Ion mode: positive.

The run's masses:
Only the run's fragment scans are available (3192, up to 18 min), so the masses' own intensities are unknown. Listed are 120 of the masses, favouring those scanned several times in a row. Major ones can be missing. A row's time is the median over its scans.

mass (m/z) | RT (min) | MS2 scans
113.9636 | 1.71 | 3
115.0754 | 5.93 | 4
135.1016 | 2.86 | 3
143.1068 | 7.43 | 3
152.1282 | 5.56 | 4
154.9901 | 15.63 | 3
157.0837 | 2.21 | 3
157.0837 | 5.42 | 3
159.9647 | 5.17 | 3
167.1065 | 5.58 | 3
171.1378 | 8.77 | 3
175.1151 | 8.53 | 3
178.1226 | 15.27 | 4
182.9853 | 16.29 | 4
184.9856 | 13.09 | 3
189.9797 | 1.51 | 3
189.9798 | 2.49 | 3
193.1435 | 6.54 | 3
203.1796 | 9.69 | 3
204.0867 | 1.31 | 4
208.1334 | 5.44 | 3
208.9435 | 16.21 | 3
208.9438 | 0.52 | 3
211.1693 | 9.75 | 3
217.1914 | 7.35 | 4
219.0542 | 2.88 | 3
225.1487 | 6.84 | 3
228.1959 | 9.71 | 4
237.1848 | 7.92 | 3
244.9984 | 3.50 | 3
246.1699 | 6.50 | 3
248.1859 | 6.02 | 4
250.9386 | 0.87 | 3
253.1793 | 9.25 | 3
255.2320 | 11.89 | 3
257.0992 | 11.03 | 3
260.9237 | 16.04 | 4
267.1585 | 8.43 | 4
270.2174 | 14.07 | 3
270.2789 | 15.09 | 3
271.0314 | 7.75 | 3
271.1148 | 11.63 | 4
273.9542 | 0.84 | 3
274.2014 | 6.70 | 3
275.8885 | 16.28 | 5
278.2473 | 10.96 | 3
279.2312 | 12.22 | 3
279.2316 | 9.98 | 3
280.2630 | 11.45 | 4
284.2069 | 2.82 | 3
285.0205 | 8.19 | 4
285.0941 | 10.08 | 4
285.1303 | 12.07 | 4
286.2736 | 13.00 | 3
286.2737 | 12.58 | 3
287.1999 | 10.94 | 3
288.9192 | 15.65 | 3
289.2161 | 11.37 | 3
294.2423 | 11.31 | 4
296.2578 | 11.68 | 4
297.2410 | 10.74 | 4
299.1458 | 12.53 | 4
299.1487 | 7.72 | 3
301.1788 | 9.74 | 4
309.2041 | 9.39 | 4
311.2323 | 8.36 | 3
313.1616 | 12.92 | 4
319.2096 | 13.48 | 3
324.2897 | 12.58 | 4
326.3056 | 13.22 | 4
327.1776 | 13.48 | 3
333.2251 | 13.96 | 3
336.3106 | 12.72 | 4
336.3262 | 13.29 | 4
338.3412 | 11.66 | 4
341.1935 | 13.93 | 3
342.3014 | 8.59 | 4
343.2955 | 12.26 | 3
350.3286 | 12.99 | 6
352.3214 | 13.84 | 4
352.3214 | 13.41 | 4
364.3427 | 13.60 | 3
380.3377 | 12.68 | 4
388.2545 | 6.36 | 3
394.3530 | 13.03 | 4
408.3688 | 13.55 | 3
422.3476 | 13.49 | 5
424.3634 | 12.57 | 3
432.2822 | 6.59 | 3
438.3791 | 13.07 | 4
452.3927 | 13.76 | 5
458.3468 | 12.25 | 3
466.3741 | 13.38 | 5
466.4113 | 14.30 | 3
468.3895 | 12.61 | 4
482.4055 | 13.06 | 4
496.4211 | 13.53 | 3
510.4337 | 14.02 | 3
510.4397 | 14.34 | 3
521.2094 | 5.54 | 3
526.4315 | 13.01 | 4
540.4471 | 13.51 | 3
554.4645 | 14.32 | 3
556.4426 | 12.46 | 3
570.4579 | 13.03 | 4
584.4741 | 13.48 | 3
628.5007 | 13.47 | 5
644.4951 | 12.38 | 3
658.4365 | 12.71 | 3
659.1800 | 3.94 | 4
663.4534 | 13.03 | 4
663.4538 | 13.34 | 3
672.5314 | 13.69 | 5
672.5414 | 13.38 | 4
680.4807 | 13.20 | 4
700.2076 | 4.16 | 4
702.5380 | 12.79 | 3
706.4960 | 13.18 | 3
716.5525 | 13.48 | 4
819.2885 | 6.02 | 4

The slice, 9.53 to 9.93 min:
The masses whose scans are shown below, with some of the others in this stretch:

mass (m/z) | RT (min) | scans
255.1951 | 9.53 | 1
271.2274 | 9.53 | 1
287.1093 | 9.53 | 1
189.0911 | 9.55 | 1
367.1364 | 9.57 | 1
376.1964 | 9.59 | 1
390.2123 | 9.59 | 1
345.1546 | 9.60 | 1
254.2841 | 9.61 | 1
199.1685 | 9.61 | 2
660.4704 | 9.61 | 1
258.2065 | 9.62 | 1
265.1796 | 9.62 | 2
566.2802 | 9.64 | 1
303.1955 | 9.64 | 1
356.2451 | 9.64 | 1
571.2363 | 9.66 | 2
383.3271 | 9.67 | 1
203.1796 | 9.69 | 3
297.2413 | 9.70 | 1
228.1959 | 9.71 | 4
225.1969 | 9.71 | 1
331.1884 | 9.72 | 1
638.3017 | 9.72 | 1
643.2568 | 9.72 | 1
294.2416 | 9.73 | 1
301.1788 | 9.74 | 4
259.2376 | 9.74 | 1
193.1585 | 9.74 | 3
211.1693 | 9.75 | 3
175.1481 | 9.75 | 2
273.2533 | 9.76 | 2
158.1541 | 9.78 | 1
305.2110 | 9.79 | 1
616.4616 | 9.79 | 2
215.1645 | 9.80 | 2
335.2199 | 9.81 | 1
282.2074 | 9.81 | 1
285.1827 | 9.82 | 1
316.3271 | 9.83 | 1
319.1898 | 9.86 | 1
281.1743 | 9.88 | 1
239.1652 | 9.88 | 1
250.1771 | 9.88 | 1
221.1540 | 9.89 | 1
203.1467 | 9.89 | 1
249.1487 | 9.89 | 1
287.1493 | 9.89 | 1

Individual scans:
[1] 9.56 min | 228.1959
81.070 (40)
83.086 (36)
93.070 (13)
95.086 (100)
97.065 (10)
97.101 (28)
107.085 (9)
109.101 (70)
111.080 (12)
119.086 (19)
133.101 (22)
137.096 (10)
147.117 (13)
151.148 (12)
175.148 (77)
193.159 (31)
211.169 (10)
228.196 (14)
Composition C13H26NO2+; not identified further. Class: Fatty Acyls.
Peaks: m/z 81.070 C6H9+ (loss of C7H17NO2) | m/z 83.086 C6H11+ (loss of C7H15NO2) | m/z 93.070 C7H9+ | m/z 95.086 C7H11+ (loss of C6H15NO2) | m/z 97.065 C6H9O+ (loss of C7H17NO) | m/z 97.101 C7H13+ (loss of C6H13NO2) | m/z 107.085 C8H11+ | m/z 109.101 C8H13+ (loss of C5H13NO2) | m/z 111.080 C7H11O+ (loss of C6H15NO) | m/z 119.086 C9H11+ | m/z 133.101 C10H13+ | m/z 147.117 C11H15+ | m/z 151.148 C11H19+ (loss of C2H7NO2) | m/z 175.148 C13H19+ (loss of 2 H2O + NH3) | m/z 193.159 C13H21O+ (loss of H2O + NH3) | m/z 211.169 C13H23O2+ (loss of NH3) | m/z 228.196 C13H26NO2+ (precursor)

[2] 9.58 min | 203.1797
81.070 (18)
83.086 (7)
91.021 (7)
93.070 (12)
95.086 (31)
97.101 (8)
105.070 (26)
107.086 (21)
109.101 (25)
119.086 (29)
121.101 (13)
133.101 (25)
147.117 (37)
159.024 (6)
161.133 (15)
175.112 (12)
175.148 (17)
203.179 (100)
Composition C15H23+; not identified further.
Peaks: m/z 81.070 C6H9+ (loss of C9H14) | m/z 83.086 C6H11+ (loss of C9H12) | m/z 93.070 C7H9+ (loss of C8H14) | m/z 95.086 C7H11+ (loss of C8H12) | m/z 97.101 C7H13+ (loss of C8H10) | m/z 105.070 C8H9+ (loss of C7H14) | m/z 107.086 C8H11+ (loss of C7H12) | m/z 109.101 C8H13+ (loss of C7H10) | m/z 119.086 C9H11+ (loss of C6H12) | m/z 121.101 C9H13+ (loss of C6H10) | m/z 133.101 C10H13+ (loss of C5H10) | m/z 147.117 C11H15+ (loss of C4H8) | m/z 161.133 C12H17+ (loss of C3H6) | m/z 175.148 C13H19+ (loss of C2H4) | m/z 203.179 C15H23+ (precursor)

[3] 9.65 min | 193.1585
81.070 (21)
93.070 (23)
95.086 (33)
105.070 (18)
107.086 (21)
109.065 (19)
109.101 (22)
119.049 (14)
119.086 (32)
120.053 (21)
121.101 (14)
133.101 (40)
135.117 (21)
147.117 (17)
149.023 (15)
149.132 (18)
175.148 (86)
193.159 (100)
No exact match. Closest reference: 12-Hydroxy lauric acid, O=C(O)CCCCCCCCCCCO ([M+H-2H2O]+ 181.1587), shifted by +12.0000 (+C). Ion formula C13H21O+. Treat the relationship as a lead only.
Peaks: m/z 81.070 C6H9+ (loss of C7H12O) | m/z 93.070 C7H9+ (loss of C6H12O) | m/z 95.086 C7H11+ (loss of C6H10O) | m/z 105.070 C8H9+ (loss of C5H12O) | m/z 107.086 C8H11+ (loss of C5H10O) | m/z 109.065 C7H9O+ (loss of C6H12) | m/z 109.101 C8H13+ (loss of C5H8O) | m/z 119.086 C9H11+ (loss of C4H10O) | m/z 121.101 C9H13+ (loss of C4H8O) | m/z 133.101 C10H13+ (loss of C3H8O) | m/z 135.117 C10H15+ (loss of C3H6O) | m/z 147.117 C11H15+ (loss of C2H6O) | m/z 149.132 C11H17+ (loss of C2H4O) | m/z 175.148 C13H19+ (loss of H2O) | m/z 193.159 C13H21O+ (precursor)

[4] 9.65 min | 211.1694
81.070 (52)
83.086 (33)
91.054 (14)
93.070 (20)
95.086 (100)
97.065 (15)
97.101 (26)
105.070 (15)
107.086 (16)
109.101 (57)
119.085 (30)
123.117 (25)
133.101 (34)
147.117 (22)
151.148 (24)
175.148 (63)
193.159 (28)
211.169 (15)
Level 3: related to the [M+H-H2O]+ ion of 3-hydroxylauric acid, CCCCCCCCCC(O)CC(=O)O, with +C (+12.0000 Da). Ion formula C13H23O2+. The formula is firmer than the structure.
Peaks: m/z 81.070 C6H9+ (loss of C7H14O2) | m/z 83.086 C6H11+ (loss of C7H12O2) | m/z 91.054 C7H7+ | m/z 93.070 C7H9+ (loss of C6H14O2) | m/z 95.086 C7H11+ (loss of C6H12O2) | m/z 97.065 C6H9O+ (loss of C7H14O) | m/z 97.101 C7H13+ (loss of C6H10O2) | m/z 105.070 C8H9+ | m/z 107.086 C8H11+ (loss of C5H12O2) | m/z 109.101 C8H13+ (loss of C5H10O2) | m/z 123.117 C9H15+ (loss of C4H8O2) | m/z 133.101 C10H13+ | m/z 147.117 C11H15+ | m/z 151.148 C11H19+ (loss of C2H4O2) | m/z 175.148 C13H19+ (loss of 2 H2O) | m/z 193.159 C13H21O+ (loss of H2O) | m/z 211.169 C13H23O2+ (precursor)

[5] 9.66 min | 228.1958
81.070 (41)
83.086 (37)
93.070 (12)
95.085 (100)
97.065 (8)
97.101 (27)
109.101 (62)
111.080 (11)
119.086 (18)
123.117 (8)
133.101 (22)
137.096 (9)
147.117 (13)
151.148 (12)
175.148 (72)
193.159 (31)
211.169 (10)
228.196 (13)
Composition C13H26NO2+; not identified further. Class: Fatty Acyls.
Peaks: m/z 81.070 C6H9+ (loss of C7H17NO2) | m/z 83.086 C6H11+ (loss of C7H15NO2) | m/z 93.070 C7H9+ | m/z 95.085 C7H11+ (loss of C6H15NO2) | m/z 97.065 C6H9O+ (loss of C7H17NO) | m/z 97.101 C7H13+ (loss of C6H13NO2) | m/z 109.101 C8H13+ (loss of C5H13NO2) | m/z 111.080 C7H11O+ (loss of C6H15NO) | m/z 119.086 C9H11+ | m/z 123.117 C9H15+ (loss of C4H11NO2) | m/z 133.101 C10H13+ | m/z 147.117 C11H15+ | m/z 151.148 C11H19+ (loss of C2H7NO2) | m/z 175.148 C13H19+ (loss of 2 H2O + NH3) | m/z 193.159 C13H21O+ (loss of H2O + NH3) | m/z 211.169 C13H23O2+ (loss of NH3) | m/z 228.196 C13H26NO2+ (precursor)

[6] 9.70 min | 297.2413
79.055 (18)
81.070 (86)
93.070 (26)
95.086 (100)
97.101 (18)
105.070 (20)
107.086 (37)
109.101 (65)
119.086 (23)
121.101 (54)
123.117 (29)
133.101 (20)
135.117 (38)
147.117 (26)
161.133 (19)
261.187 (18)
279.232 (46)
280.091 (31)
Composition C18H33O3+; not identified further.
Peaks: m/z 79.055 C6H7+ | m/z 81.070 C6H9+ | m/z 93.070 C7H9+ | m/z 95.086 C7H11+ | m/z 97.101 C7H13+ | m/z 105.070 C8H9+ | m/z 107.086 C8H11+ (loss of C10H22O3) | m/z 109.101 C8H13+ (loss of C10H20O3) | m/z 119.086 C9H11+ | m/z 121.101 C9H13+ (loss of C9H20O3) | m/z 123.117 C9H15+ (loss of C9H18O3) | m/z 133.101 C10H13+ | m/z 135.117 C10H15+ (loss of C8H18O3) | m/z 147.117 C11H15+ | m/z 161.133 C12H17+ | m/z 279.232 C18H31O2+ (loss of H2O)

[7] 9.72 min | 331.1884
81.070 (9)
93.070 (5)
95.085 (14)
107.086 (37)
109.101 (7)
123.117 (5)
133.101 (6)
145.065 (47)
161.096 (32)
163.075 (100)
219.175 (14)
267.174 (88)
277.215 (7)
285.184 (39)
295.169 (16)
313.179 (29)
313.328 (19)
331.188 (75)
Neutral losses: H2O to 313.179, CH2O2 to 285.184. By mass alone: 133.101 C10H13+, 123.117 C9H15+, 109.101 C8H13+, 107.086 C8H11+, 95.085 C7H11+, 81.070 C6H9+.

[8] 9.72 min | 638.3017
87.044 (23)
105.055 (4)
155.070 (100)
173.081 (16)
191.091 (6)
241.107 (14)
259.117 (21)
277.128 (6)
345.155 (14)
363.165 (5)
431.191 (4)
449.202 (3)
[M+NH4]+ of C28H44O15, probably CC(O)CC(=O)OC(C)CC(=O)OC(C)CC(=O)OC(C)CC(=O)OC(C)CC(=O)OC(C)CC(=O)OC(C)CC(=O)O.
Possible structures for C28H44O15 [M+NH4]+ (probability): CC(O)CC(=O)OC(C)CC(=O)OC(C)CC(=O)OC(C)CC(=O)OC(C)CC(=O)OC(C)CC(=O)OC(C)CC(=O)O 75% | other 25%
Peaks: m/z 87.044 C4H7O2+ | m/z 155.070 C8H11O3+ | m/z 173.081 C8H13O4+ | m/z 191.091 C8H15O5+ | m/z 241.107 C12H17O5+ | m/z 259.117 C12H19O6+ | m/z 277.128 C12H21O7+ | m/z 345.155 C16H25O8+ | m/z 363.165 C16H27O9+

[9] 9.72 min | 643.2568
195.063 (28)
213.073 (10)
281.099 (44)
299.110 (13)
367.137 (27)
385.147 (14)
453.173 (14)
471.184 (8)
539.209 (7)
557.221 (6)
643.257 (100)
Elutes with scan 8, and together they fit one molecule, C28H44O15, as [M+NH4]+ there and [M+Na]+ here. [M+Na]+ of C28H44O15, probably CC(O)CC(=O)OC(C)CC(=O)OC(C)CC(=O)OC(C)CC(=O)OC(C)CC(=O)OC(C)CC(=O)OC(C)CC(=O)O. Class: Carboxylic acids and derivatives.
Possible structures for C28H44O15 [M+Na]+ (probability): CC(O)CC(=O)OC(C)CC(=O)OC(C)CC(=O)OC(C)CC(=O)OC(C)CC(=O)OC(C)CC(=O)OC(C)CC(=O)O 80% | other 20%
Peaks: m/z 195.063 C8H12NaO4+ | m/z 213.073 C8H14NaO5+ | m/z 281.099 C12H18NaO6+ | m/z 299.110 C12H20NaO7+ | m/z 367.137 C16H24NaO8+ | m/z 643.257 C28H44NaO15+ (precursor)

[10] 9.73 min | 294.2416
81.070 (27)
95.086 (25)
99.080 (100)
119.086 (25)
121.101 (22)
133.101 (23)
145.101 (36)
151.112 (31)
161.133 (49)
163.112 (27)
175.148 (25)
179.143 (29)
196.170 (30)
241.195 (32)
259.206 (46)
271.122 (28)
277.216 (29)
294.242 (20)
A weak lead: FA 18:3;O amide, C18H31NO2, [M+H]+.
Peaks: m/z 81.070 C6H9+ | m/z 95.086 C7H11+ (loss of C11H21NO2) | m/z 99.080 C6H11O+ (loss of C12H21NO) | m/z 119.086 C9H11+ (loss of C9H21NO2) | m/z 121.101 C9H13+ (loss of C9H19NO2) | m/z 133.101 C10H13+ (loss of C8H19NO2) | m/z 145.101 C11H13+ | m/z 151.112 C10H15O+ (loss of C8H17NO) | m/z 161.133 C12H17+ (loss of C6H15NO2) | m/z 163.112 C11H15O+ (loss of C7H17NO) | m/z 175.148 C13H19+ (loss of C5H13NO2) | m/z 179.143 C12H19O+ (loss of C6H13NO) | m/z 196.170 C12H22NO+ (loss of C6H10O) | m/z 241.195 C18H25+ (loss of 2 H2O + NH3) | m/z 259.206 C18H27O+ (loss of H2O + NH3) | m/z 277.216 C18H29O2+ (loss of NH3) | m/z 294.242 C18H32NO2+ (precursor)

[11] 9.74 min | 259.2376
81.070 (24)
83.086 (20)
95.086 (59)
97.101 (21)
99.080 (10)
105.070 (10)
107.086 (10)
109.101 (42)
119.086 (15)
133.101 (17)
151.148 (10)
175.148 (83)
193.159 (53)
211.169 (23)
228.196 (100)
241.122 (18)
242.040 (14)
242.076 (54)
Neutral losses: CH5N to 228.196. By mass alone: 97.101 C7H13+, 95.086 C7H11+, 83.086 C6H11+.

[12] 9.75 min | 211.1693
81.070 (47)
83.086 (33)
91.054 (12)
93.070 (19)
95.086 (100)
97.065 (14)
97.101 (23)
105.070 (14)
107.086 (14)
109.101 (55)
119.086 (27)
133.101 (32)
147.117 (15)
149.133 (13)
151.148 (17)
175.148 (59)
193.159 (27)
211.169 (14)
Composition C13H23O2+; not identified further.
Peaks: m/z 81.070 C6H9+ (loss of C7H14O2) | m/z 83.086 C6H11+ (loss of C7H12O2) | m/z 91.054 C7H7+ | m/z 93.070 C7H9+ (loss of C6H14O2) | m/z 95.086 C7H11+ (loss of C6H12O2) | m/z 97.065 C6H9O+ (loss of C7H14O) | m/z 97.101 C7H13+ (loss of C6H10O2) | m/z 105.070 C8H9+ | m/z 107.086 C8H11+ (loss of C5H12O2) | m/z 109.101 C8H13+ (loss of C5H10O2) | m/z 133.101 C10H13+ | m/z 147.117 C11H15+ | m/z 149.133 C11H17+ (loss of C2H6O2) | m/z 151.148 C11H19+ (loss of C2H4O2) | m/z 175.148 C13H19+ (loss of 2 H2O) | m/z 193.159 C13H21O+ (loss of H2O) | m/z 211.169 C13H23O2+ (precursor)

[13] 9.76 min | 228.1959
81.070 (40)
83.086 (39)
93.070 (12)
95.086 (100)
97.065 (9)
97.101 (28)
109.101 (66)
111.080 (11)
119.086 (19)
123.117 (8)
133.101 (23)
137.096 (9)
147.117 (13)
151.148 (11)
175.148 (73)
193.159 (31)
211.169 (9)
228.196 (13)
Composition C13H26NO2+; not identified further. Class: Fatty Acyls.
Peaks: m/z 81.070 C6H9+ (loss of C7H17NO2) | m/z 83.086 C6H11+ (loss of C7H15NO2) | m/z 93.070 C7H9+ | m/z 95.086 C7H11+ (loss of C6H15NO2) | m/z 97.065 C6H9O+ (loss of C7H17NO) | m/z 97.101 C7H13+ (loss of C6H13NO2) | m/z 109.101 C8H13+ (loss of C5H13NO2) | m/z 111.080 C7H11O+ (loss of C6H15NO) | m/z 119.086 C9H11+ | m/z 123.117 C9H15+ (loss of C4H11NO2) | m/z 133.101 C10H13+ | m/z 147.117 C11H15+ | m/z 151.148 C11H19+ (loss of C2H7NO2) | m/z 175.148 C13H19+ (loss of 2 H2O + NH3) | m/z 193.159 C13H21O+ (loss of H2O + NH3) | m/z 211.169 C13H23O2+ (loss of NH3) | m/z 228.196 C13H26NO2+ (precursor)

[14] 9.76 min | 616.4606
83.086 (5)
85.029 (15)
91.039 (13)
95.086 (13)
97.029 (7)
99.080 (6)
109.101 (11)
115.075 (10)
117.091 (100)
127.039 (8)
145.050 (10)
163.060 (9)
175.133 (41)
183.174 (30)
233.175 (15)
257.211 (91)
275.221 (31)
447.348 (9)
Tentative composition C30H66NO11+. The call may need more than this one scan.
Possible structures for C30H62O11 [M+NH4]+ (probability): CCCCCCCCCCOCCOCCOCCOCCOCCOCCOCCOCCOCCOCCO 19% | other 81%
Peaks: m/z 83.086 C6H11+ | m/z 85.029 C4H5O2+ | m/z 91.039 C3H7O3+ | m/z 95.086 C7H11+ | m/z 97.029 C5H5O2+ | m/z 99.080 C6H11O+ | m/z 109.101 C8H13+ | m/z 115.075 C6H11O2+ | m/z 117.091 C6H13O2+ | m/z 127.039 C6H7O3+ | m/z 145.050 C6H9O4+ | m/z 163.060 C6H11O5+ | m/z 175.133 C9H19O3+ | m/z 183.174 C12H23O+ | m/z 233.175 C12H25O4+ | m/z 257.211 C15H29O3+ | m/z 275.221 C15H31O4+

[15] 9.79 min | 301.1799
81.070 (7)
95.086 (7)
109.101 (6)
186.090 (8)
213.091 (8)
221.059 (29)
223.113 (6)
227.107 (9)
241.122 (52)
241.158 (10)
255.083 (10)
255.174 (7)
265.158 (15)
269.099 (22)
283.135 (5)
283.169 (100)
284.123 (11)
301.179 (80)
Composition C19H25O3+; not identified further.
Peaks: m/z 81.070 C6H9+ | m/z 95.086 C7H11+ | m/z 109.101 C8H13+ (loss of C11H12O3) | m/z 213.091 C14H13O2+ (loss of C5H12O) | m/z 223.113 C16H15O+ | m/z 227.107 C15H15O2+ (loss of C4H10O) | m/z 241.122 C16H17O2+ (loss of C3H8O) | m/z 241.158 C17H21O+ (loss of C2H4O2) | m/z 255.174 C18H23O+ (loss of CH2O2) | m/z 265.158 C19H21O+ (loss of 2 H2O) | m/z 283.169 C19H23O2+ (loss of H2O) | m/z 301.179 C19H25O3+ (precursor)

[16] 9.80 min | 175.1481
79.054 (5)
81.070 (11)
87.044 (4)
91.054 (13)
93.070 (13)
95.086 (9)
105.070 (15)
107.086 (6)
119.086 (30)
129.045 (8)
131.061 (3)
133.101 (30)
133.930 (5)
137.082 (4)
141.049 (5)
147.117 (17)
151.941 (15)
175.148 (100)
Composition C13H19+; not identified further.
Peaks: m/z 79.054 C6H7+ (loss of C7H12) | m/z 81.070 C6H9+ (loss of C7H10) | m/z 91.054 C7H7+ (loss of C6H12) | m/z 93.070 C7H9+ (loss of C6H10) | m/z 95.086 C7H11+ (loss of C6H8) | m/z 105.070 C8H9+ (loss of C5H10) | m/z 107.086 C8H11+ (loss of C5H8) | m/z 119.086 C9H11+ (loss of C4H8) | m/z 133.101 C10H13+ (loss of C3H6) | m/z 147.117 C11H15+ (loss of C2H4) | m/z 175.148 C13H19+ (precursor)

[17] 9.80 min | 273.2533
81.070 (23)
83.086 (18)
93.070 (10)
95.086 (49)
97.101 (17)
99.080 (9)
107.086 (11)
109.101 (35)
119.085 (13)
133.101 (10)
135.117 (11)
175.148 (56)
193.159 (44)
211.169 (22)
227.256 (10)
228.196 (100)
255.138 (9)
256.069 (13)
Neutral losses: C2H7N to 228.196. By mass alone: 97.101 C7H13+, 95.086 C7H11+, 83.086 C6H11+. Tentative formulas, best first: C15H33N2O2+ 0.09.

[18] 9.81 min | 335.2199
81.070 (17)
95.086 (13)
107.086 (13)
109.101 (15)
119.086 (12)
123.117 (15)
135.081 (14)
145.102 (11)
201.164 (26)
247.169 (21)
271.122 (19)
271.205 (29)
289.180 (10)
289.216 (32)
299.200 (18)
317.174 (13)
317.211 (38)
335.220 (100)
C20H31O4+; most likely C20H30O4 as [M+H]+. No structure assigned.
Peaks: m/z 81.070 C6H9+ | m/z 95.086 C7H11+ | m/z 107.086 C8H11+ | m/z 109.101 C8H13+ | m/z 119.086 C9H11+ | m/z 123.117 C9H15+ | m/z 135.081 C9H11O+ | m/z 145.102 C11H13+ (loss of C9H18O4) | m/z 201.164 C15H21+ (loss of C5H10O4) | m/z 247.169 C16H23O2+ (loss of C4H8O2) | m/z 271.205 C19H27O+ (loss of CH2O2 + H2O) | m/z 289.180 C18H25O3+ (loss of C2H6O) | m/z 289.216 C19H29O2+ (loss of CH2O2) | m/z 299.200 C20H27O2+ (loss of 2 H2O) | m/z 317.211 C20H29O3+ (loss of H2O) | m/z 335.220 C20H31O4+ (precursor)

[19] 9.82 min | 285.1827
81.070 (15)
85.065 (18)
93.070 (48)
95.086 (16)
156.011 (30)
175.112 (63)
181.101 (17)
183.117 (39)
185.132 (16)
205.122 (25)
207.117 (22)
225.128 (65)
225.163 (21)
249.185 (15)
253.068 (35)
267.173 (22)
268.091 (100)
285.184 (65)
Tentative composition C19H25O2+.
Peaks: m/z 81.070 C6H9+ | m/z 85.065 C5H9O+ | m/z 93.070 C7H9+ (loss of C12H16O2) | m/z 95.086 C7H11+ (loss of C12H14O2) | m/z 175.112 C12H15O+ (loss of C7H10O) | m/z 181.101 C14H13+ (loss of C5H12O2) | m/z 183.117 C14H15+ (loss of C5H10O2) | m/z 185.132 C14H17+ (loss of C5H8O2) | m/z 205.122 C13H17O2+ (loss of C6H8) | m/z 207.117 C16H15+ | m/z 225.128 C16H17O+ (loss of C3H8O) | m/z 225.163 C17H21+ (loss of C2H4O2) | m/z 267.173 C19H23O+ (loss of H2O) | m/z 285.184 C19H25O2+ (precursor)

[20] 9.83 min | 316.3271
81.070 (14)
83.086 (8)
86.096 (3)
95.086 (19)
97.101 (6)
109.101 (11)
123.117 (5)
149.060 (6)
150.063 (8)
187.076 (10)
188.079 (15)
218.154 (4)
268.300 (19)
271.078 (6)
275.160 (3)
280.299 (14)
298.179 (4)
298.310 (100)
By mass alone: 109.101 C8H13+, 97.101 C7H13+, 95.086 C7H11+, 83.086 C6H11+, 81.070 C6H9+.

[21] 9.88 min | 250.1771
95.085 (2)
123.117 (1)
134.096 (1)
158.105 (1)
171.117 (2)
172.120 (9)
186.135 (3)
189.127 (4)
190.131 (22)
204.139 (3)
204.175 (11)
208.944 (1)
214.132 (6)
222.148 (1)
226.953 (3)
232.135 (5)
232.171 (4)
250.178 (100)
Composition C13H25NNaO2+; not identified further. Another ion of the same compound would help confirm this.

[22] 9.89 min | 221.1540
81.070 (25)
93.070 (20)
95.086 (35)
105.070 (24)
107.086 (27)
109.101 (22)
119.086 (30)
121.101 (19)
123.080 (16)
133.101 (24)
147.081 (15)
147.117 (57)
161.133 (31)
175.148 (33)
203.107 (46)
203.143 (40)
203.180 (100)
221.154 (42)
Composition C14H21O2+; not identified further.
Peaks: m/z 81.070 C6H9+ (loss of C8H12O2) | m/z 93.070 C7H9+ (loss of C7H12O2) | m/z 95.086 C7H11+ (loss of C7H10O2) | m/z 105.070 C8H9+ (loss of C6H12O2) | m/z 107.086 C8H11+ (loss of C6H10O2) | m/z 109.101 C8H13+ (loss of C6H8O2) | m/z 119.086 C9H11+ (loss of C5H10O2) | m/z 121.101 C9H13+ (loss of C5H8O2) | m/z 123.080 C8H11O+ (loss of C6H10O) | m/z 133.101 C10H13+ (loss of C4H8O2) | m/z 147.081 C10H11O+ (loss of C4H10O) | m/z 147.117 C11H15+ (loss of C3H6O2) | m/z 161.133 C12H17+ (loss of C2H4O2) | m/z 175.148 C13H19+ (loss of CH2O2) | m/z 203.143 C14H19O+ (loss of H2O) | m/z 221.154 C14H21O2+ (precursor)

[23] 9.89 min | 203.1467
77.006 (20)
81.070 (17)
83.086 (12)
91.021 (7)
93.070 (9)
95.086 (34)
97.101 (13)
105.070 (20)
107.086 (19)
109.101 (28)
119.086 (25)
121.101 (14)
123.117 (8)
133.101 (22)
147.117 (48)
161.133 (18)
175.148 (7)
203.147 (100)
Composition C11H23OS+; not identified further. A better scan would help confirm this.
Peaks: m/z 77.006 C2H5OS+ (loss of C9H18) | m/z 81.070 C6H9+ | m/z 83.086 C6H11+ (loss of C5H12OS) | m/z 91.021 C3H7OS+ (loss of C8H16) | m/z 93.070 C7H9+ | m/z 95.086 C7H11+ | m/z 97.101 C7H13+ (loss of C4H10OS) | m/z 107.086 C8H11+ | m/z 109.101 C8H13+ | m/z 121.101 C9H13+ | m/z 123.117 C9H15+ | m/z 203.147 C11H23OS+ (precursor)

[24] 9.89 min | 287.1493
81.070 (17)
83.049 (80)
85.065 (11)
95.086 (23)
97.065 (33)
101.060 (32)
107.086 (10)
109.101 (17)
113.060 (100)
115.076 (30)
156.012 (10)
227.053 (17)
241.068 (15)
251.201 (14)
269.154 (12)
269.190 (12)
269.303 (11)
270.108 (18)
C14H23O6+; most likely C14H22O6 as [M+H]+. No structure assigned. A better scan would help confirm this.
Peaks: m/z 81.070 C6H9+ | m/z 83.049 C5H7O+ | m/z 85.065 C5H9O+ | m/z 95.086 C7H11+ (loss of C7H12O6) | m/z 97.065 C6H9O+ (loss of C8H14O5) | m/z 101.060 C5H9O2+ (loss of C9H14O4) | m/z 107.086 C8H11+ (loss of C6H12O6) | m/z 109.101 C8H13+ (loss of C6H10O6) | m/z 113.060 C6H9O2+ (loss of C8H14O4) | m/z 115.076 C6H11O2+ (loss of C8H12O4)

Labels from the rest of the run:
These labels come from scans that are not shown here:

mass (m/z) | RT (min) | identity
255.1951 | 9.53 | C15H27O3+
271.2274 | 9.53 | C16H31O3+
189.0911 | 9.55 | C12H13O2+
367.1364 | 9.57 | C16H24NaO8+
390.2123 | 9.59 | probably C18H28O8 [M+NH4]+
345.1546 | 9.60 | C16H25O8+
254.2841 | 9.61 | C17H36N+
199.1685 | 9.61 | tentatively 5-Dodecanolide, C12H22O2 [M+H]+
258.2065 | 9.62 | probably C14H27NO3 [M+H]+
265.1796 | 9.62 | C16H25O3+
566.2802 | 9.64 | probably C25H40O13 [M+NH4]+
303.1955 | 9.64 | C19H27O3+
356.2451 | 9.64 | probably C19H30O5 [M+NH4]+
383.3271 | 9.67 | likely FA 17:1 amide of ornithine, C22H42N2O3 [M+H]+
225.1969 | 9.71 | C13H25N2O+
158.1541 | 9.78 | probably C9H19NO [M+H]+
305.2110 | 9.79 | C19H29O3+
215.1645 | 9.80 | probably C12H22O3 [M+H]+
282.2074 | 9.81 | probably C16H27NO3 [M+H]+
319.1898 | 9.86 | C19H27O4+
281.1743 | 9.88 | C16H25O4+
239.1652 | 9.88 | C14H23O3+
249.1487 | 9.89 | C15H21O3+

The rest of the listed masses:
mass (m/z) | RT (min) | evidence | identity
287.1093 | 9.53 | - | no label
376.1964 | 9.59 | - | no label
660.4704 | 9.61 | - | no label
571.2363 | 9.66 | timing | probably [M+Na]+ of the molecule that gives 566.2802 (C25H40O13)
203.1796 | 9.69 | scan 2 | C15H23+
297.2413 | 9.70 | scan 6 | C18H33O3+
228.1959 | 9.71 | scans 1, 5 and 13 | C13H26NO2+
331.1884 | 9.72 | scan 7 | no label
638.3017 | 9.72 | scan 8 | likely CC(O)CC(=O)OC(C)CC(=O)OC(C)CC(=O)OC(C)CC(=O)OC(C)CC(=O)OC(C)CC(=O)OC(C)CC(=O)O, C28H44O15 [M+NH4]+, usually a lab contaminant
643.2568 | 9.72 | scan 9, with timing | probably [M+Na]+ of the molecule that gives 638.3017 (C28H44O15), usually a lab contaminant
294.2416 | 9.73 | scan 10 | tentatively FA 18:3;O amide, C18H31NO2 [M+H]+
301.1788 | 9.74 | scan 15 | C19H25O3+
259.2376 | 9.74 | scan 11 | no label
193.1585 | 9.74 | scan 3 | C13H21O+
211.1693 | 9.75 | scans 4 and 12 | C13H23O2+
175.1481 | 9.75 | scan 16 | C13H19+
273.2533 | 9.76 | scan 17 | no label
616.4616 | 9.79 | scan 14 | tentatively C30H66NO11+
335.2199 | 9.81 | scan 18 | probably C20H30O4 [M+H]+
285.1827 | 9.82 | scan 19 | tentatively C19H25O2+
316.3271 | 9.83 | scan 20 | no label
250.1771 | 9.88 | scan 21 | probably C13H25NNaO2+
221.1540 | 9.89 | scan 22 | C14H21O2+
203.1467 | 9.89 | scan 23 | probably C11H23OS+
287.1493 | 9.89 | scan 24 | probably C14H22O6 [M+H]+

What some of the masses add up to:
- At 9.64 min, 2 masses probably come from one molecule, C25H40O13: 566.2802 [M+NH4]+ and 571.2363 [M+Na]+.
- At 9.72 min, 2 masses probably come from one molecule, likely CC(O)CC(=O)OC(C)CC(=O)OC(C)CC(=O)OC(C)CC(=O)OC(C)CC(=O)OC(C)CC(=O)OC(C)CC(=O)O (C28H44O15), usually a lab contaminant: 638.3017 [M+NH4]+ and 643.2568 [M+Na]+.